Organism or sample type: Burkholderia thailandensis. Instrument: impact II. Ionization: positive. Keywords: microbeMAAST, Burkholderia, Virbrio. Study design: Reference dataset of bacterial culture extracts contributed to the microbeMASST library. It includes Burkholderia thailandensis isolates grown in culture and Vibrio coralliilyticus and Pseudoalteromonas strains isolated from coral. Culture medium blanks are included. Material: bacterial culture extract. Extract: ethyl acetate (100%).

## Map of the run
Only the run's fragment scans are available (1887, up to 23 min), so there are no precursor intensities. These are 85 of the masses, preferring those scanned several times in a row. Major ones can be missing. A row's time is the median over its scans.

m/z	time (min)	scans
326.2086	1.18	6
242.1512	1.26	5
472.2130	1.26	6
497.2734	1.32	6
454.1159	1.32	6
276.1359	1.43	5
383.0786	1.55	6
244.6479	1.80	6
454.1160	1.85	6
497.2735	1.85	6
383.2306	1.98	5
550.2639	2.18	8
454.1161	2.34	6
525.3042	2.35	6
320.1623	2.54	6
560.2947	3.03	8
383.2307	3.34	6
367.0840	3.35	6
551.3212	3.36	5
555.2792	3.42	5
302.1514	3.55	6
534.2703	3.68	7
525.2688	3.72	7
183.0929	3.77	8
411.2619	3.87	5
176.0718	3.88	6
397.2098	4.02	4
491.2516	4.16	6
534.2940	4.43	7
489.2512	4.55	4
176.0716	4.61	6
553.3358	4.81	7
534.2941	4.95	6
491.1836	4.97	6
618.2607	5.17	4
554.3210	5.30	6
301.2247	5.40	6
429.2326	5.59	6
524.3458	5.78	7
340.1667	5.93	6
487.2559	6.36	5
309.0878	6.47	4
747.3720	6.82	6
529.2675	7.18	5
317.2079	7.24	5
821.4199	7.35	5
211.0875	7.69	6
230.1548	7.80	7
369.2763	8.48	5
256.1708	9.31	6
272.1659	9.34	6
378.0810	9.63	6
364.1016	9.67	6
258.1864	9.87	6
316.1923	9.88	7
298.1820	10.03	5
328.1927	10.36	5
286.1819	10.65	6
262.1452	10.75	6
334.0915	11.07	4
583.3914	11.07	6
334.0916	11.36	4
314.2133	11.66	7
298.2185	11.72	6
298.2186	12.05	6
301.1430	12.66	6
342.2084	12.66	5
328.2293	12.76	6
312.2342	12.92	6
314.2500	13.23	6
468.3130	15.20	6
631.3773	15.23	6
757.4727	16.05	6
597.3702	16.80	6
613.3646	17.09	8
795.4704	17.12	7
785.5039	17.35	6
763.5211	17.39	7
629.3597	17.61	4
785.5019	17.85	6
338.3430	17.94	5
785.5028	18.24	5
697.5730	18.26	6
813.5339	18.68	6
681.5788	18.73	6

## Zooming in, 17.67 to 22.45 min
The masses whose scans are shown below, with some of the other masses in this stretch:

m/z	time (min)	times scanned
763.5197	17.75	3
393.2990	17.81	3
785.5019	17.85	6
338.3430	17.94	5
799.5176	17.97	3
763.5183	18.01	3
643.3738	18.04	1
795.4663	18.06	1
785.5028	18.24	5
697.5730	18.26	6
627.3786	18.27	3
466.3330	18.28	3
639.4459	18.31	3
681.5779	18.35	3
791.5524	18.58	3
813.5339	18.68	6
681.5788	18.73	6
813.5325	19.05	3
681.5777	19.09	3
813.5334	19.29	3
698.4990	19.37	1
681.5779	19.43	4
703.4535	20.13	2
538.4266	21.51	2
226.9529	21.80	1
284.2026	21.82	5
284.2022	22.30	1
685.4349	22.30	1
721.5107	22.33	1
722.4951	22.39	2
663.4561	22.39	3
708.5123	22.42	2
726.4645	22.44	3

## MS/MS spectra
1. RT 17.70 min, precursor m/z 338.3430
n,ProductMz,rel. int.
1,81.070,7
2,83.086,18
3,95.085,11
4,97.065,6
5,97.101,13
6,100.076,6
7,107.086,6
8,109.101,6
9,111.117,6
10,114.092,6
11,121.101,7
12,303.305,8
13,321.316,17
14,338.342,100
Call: Likely formula C22H43NO ([M+H]+, ion C22H44NO+). Estimated probability 0.96. Class: Fatty Acyls.
Peak formulas, by exact mass:
- m/z 81.070 C6H9+
- m/z 83.086 C6H11+
- m/z 95.085 C7H11+
- m/z 97.065 C6H9O+
- m/z 97.101 C7H13+
- m/z 100.076 C5H10NO+
- m/z 107.086 C8H11+
- m/z 109.101 C8H13+
- m/z 111.117 C8H15+
- m/z 114.092 C6H12NO+
- m/z 121.101 C9H13+
- m/z 303.305 C22H39+
- m/z 321.316 C22H41O+
- m/z 338.342 C22H44NO+ (precursor)

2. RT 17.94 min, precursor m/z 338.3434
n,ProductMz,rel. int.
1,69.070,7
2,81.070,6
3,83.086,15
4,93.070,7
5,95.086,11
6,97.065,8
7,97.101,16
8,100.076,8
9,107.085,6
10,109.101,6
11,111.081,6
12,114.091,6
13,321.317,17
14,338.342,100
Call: Likely formula C22H43NO ([M+H]+, ion C22H44NO+). Estimated probability 0.96.
Peak formulas, by exact mass:
- m/z 69.070 C5H9+
- m/z 81.070 C6H9+
- m/z 83.086 C6H11+
- m/z 93.070 C7H9+
- m/z 95.086 C7H11+
- m/z 97.065 C6H9O+
- m/z 97.101 C7H13+
- m/z 100.076 C5H10NO+
- m/z 107.085 C8H11+
- m/z 109.101 C8H13+
- m/z 111.081 C7H11O+
- m/z 114.091 C6H12NO+
- m/z 321.317 C22H41O+
- m/z 338.342 C22H44NO+ (precursor)

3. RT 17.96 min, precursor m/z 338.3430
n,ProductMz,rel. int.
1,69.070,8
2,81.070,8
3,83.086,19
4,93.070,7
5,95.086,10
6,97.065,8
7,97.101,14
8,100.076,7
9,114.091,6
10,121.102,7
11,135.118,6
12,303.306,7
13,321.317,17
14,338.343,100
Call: Likely formula C22H43NO ([M+H]+, ion C22H44NO+). Estimated probability 0.95. Class: Fatty Acyls.
Peak formulas, by exact mass:
- m/z 69.070 C5H9+
- m/z 81.070 C6H9+
- m/z 83.086 C6H11+
- m/z 93.070 C7H9+
- m/z 95.086 C7H11+
- m/z 97.065 C6H9O+
- m/z 97.101 C7H13+
- m/z 100.076 C5H10NO+
- m/z 114.091 C6H12NO+
- m/z 121.102 C9H13+
- m/z 135.118 C10H15+
- m/z 303.306 C22H39+
- m/z 321.317 C22H41O+
- m/z 338.343 C22H44NO+ (precursor)

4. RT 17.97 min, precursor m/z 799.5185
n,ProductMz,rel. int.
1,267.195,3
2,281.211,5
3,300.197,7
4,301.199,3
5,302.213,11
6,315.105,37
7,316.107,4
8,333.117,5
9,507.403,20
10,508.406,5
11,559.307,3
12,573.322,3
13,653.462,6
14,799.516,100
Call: Likely formula C41H76O13 ([M+Na]+, ion C41H76NaO13+). Estimated probability 0.79.
Peak formulas, by exact mass:
- m/z 267.195 C14H28NaO3+
- m/z 281.211 C17H29O3+
- m/z 315.105 C12H20NaO8+
- m/z 333.117 C12H22NaO9+
- m/z 507.403 C29H56NaO5+
- m/z 653.462 C35H66NaO9+
- m/z 799.516 C41H76NaO13+ (precursor)

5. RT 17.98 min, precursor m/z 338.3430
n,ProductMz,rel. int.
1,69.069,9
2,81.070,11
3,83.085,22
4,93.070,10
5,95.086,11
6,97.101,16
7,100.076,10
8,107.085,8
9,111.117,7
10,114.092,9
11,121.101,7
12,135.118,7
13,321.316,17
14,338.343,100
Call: Likely formula C22H43NO ([M+H]+, ion C22H44NO+). Estimated probability 0.95. Class: Fatty Acyls.
Peak formulas, by exact mass:
- m/z 69.069 C5H9+
- m/z 81.070 C6H9+
- m/z 83.085 C6H11+
- m/z 93.070 C7H9+
- m/z 95.086 C7H11+
- m/z 97.101 C7H13+
- m/z 100.076 C5H10NO+
- m/z 107.085 C8H11+
- m/z 111.117 C8H15+
- m/z 114.092 C6H12NO+
- m/z 121.101 C9H13+
- m/z 135.118 C10H15+
- m/z 321.316 C22H41O+
- m/z 338.343 C22H44NO+ (precursor)

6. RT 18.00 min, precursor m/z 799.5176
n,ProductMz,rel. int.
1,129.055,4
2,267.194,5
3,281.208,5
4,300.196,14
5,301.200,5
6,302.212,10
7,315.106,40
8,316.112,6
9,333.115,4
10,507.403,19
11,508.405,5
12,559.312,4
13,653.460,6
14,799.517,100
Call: Likely formula C41H76O13 ([M+Na]+, ion C41H76NaO13+). Estimated probability 0.78.
Peak formulas, by exact mass:
- m/z 129.055 C6H9O3+
- m/z 267.194 C14H28NaO3+
- m/z 315.106 C12H20NaO8+
- m/z 333.115 C12H22NaO9+
- m/z 507.403 C29H56NaO5+
- m/z 653.460 C35H66NaO9+
- m/z 799.517 C41H76NaO13+ (precursor)

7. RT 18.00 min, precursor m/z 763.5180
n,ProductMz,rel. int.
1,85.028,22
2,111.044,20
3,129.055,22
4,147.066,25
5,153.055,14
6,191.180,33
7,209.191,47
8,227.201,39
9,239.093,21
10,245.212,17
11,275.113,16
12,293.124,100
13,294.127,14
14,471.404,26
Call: Fragments with one fitting formula: 153.055 C8H9O3+, 129.055 C6H9O3+, 111.044 C6H7O2+, 85.028 C4H5O2+.

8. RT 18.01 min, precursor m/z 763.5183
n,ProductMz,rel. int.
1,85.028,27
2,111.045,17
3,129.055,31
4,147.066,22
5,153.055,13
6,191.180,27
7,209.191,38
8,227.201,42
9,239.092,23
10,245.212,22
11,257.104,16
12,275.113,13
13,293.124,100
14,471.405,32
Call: Fragments with one fitting formula: 153.055 C8H9O3+, 147.066 C6H11O4+, 129.055 C6H9O3+, 111.045 C6H7O2+, 85.028 C4H5O2+.

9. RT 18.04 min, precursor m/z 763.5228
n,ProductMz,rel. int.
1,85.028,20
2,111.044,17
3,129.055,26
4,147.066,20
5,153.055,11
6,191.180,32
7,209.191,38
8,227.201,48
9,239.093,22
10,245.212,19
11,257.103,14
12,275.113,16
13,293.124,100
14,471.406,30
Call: Tentatively CCCCCCCCCCCC(CC(=O)O)OC(=O)CC(CCCCCCCCCCC)OC1OC(C)C(O)C(O)C1OC1OC(C)C(O)C(O)C1O or a related isomer (C40H74O13, [M+H]+). Estimated probability 0.55.
Peak formulas, by exact mass:
- m/z 85.028 C4H5O2+
- m/z 111.044 C6H7O2+
- m/z 129.055 C6H9O3+
- m/z 147.066 C6H11O4+
- m/z 153.055 C8H9O3+
- m/z 191.180 C14H23+
- m/z 209.191 C14H25O+
- m/z 227.201 C14H27O2+
- m/z 239.093 C12H15O5+
- m/z 245.212 C14H29O3+
- m/z 257.103 C12H17O6+
- m/z 275.113 C12H19O7+
- m/z 293.124 C12H21O8+
- m/z 471.406 C28H55O5+

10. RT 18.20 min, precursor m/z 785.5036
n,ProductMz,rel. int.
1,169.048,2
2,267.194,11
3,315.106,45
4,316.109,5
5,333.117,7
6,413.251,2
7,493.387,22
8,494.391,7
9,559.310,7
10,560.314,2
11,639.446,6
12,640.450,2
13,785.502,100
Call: [M+Na]+ of C40H74O13; probably CCCCCCCCCCCC(CC(=O)O)OC(=O)CC(CCCCCCCCCCC)OC1OC(C)C(O)C(O)C1OC1OC(C)C(O)C(O)C1O or a near isomer. Estimated probability 0.72.
Peak formulas, by exact mass:
- m/z 169.048 C6H10NaO4+
- m/z 267.194 C14H28NaO3+
- m/z 315.106 C12H20NaO8+
- m/z 413.251 C20H38NaO7+
- m/z 493.387 C28H54NaO5+
- m/z 559.310 C26H48NaO11+
- m/z 639.446 C34H64NaO9+
- m/z 785.502 C40H74NaO13+ (precursor)

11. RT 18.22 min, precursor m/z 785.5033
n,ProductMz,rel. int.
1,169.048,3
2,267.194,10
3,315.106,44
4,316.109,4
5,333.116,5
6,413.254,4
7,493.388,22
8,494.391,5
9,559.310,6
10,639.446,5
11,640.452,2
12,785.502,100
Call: [M+Na]+ of C40H74O13; probably CCCCCCCCCCCC(CC(=O)O)OC(=O)CC(CCCCCCCCCCC)OC1OC(C)C(O)C(O)C1OC1OC(C)C(O)C(O)C1O or a near isomer. Estimated probability 0.72.
Peak formulas, by exact mass:
- m/z 169.048 C6H10NaO4+
- m/z 267.194 C14H28NaO3+
- m/z 315.106 C12H20NaO8+
- m/z 333.116 C12H22NaO9+
- m/z 639.446 C34H64NaO9+
- m/z 785.502 C40H74NaO13+ (precursor)

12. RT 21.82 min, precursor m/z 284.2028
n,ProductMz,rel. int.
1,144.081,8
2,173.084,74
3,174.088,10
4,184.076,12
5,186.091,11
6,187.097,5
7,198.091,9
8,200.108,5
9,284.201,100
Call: Likely formula C19H25NO ([M+H]+, ion C19H26NO+). Estimated probability 0.98.
Peak formulas, by exact mass:
- m/z 144.081 C10H10N+
- m/z 173.084 C11H11NO+•
- m/z 184.076 C12H10NO+
- m/z 186.091 C12H12NO+
- m/z 200.108 C13H14NO+
- m/z 284.201 C19H26NO+ (precursor)

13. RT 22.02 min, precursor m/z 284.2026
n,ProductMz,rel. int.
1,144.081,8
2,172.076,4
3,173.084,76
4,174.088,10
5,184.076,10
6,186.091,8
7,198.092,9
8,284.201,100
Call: Likely formula C19H25NO ([M+H]+, ion C19H26NO+). Estimated probability 0.98. Class: Quinolines and derivatives.
Peak formulas, by exact mass:
- m/z 144.081 C10H10N+
- m/z 172.076 C11H10NO+
- m/z 173.084 C11H11NO+•
- m/z 184.076 C12H10NO+
- m/z 186.091 C12H12NO+
- m/z 198.092 C13H12NO+
- m/z 284.201 C19H26NO+ (precursor)

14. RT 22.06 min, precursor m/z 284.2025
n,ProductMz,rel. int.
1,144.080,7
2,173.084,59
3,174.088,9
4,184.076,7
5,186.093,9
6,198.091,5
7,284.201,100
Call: Likely formula C19H25NO ([M+H]+, ion C19H26NO+). Estimated probability 0.98.
Peak formulas, by exact mass:
- m/z 173.084 C11H11NO+•
- m/z 184.076 C12H10NO+
- m/z 186.093 C12H12NO+
- m/z 198.091 C13H12NO+
- m/z 284.201 C19H26NO+ (precursor)

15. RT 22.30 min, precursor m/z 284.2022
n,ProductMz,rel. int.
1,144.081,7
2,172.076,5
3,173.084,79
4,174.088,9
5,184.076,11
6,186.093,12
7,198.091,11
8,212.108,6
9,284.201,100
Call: Likely formula C19H25NO ([M+H]+, ion C19H26NO+). Estimated probability 0.98.
Peak formulas, by exact mass:
- m/z 144.081 C10H10N+
- m/z 172.076 C11H10NO+
- m/z 173.084 C11H11NO+•
- m/z 184.076 C12H10NO+
- m/z 186.093 C12H12NO+
- m/z 198.091 C13H12NO+
- m/z 212.108 C14H14NO+
- m/z 284.201 C19H26NO+ (precursor)

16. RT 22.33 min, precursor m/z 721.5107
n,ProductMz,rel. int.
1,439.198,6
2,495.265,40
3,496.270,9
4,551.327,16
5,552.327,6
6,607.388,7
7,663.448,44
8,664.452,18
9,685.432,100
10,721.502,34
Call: Tentative composition C44H70N2O4P+. Another ion of the same compound would help confirm this.

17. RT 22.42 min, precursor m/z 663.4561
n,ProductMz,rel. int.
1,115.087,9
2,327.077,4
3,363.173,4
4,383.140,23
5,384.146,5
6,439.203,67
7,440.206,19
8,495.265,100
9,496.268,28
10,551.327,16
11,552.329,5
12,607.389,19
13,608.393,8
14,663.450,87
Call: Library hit: Tris(2,4-di-tert-butylphenyl)phosphate; C42H63O4P; [M+H]+; CC(C)(C)c1ccc(OP(=O)(Oc2ccc(C(C)(C)C)cc2C(C)(C)C)Oc2ccc(C(C)(C)C)cc2C(C)(C)C)c(C(C)(C)C)c1. Stereochemistry is not determined.
Peak formulas, by exact mass:
- m/z 439.203 C26H32O4P+
- m/z 495.265 C30H40O4P+
- m/z 663.450 C42H64O4P+ (precursor)

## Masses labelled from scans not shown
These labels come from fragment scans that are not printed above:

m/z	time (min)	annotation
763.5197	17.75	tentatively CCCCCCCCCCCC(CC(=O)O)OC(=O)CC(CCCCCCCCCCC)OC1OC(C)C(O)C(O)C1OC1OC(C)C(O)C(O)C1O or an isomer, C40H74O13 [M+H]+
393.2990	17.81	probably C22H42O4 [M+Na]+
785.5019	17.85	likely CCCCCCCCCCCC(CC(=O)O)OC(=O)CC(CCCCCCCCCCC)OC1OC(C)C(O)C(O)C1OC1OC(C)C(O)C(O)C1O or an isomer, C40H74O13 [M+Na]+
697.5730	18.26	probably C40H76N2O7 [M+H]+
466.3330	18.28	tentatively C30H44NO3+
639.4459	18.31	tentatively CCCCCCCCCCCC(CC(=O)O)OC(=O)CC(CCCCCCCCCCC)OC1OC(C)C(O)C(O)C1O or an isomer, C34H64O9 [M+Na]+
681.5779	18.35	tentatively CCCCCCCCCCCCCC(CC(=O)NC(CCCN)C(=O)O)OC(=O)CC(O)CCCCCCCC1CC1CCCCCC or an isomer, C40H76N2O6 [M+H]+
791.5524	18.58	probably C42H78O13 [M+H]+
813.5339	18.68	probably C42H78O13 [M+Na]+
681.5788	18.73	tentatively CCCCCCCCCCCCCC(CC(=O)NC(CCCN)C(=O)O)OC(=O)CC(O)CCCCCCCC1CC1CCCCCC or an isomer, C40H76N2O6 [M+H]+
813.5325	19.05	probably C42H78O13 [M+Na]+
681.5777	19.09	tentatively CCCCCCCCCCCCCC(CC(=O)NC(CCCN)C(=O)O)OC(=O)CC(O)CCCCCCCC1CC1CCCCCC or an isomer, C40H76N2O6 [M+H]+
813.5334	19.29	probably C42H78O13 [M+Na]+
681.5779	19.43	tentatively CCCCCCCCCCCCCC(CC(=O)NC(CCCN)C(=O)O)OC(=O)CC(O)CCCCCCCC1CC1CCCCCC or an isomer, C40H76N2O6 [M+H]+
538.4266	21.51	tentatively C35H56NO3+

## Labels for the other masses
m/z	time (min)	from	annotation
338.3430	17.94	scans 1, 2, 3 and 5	probably C22H43NO [M+H]+
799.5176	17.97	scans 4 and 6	probably C41H76O13 [M+Na]+
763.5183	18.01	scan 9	tentatively CCCCCCCCCCCC(CC(=O)O)OC(=O)CC(CCCCCCCCCCC)OC1OC(C)C(O)C(O)C1OC1OC(C)C(O)C(O)C1O or an isomer, C40H74O13 [M+H]+
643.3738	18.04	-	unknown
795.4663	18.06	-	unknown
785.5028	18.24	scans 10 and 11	likely CCCCCCCCCCCC(CC(=O)O)OC(=O)CC(CCCCCCCCCCC)OC1OC(C)C(O)C(O)C1OC1OC(C)C(O)C(O)C1O or an isomer, C40H74O13 [M+Na]+
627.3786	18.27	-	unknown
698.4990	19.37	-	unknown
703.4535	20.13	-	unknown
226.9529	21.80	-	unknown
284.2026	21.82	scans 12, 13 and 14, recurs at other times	probably C19H25NO [M+H]+ (perhaps background, or a peak's tail)
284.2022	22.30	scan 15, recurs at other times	probably C19H25NO [M+H]+ (perhaps background, or a peak's tail)
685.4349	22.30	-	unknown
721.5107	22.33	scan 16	tentatively C44H70N2O4P+
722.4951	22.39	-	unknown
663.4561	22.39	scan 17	putatively Tris(2,4-di-tert-butylphenyl)phosphate, C42H63O4P [M+H]+, usually a lab contaminant
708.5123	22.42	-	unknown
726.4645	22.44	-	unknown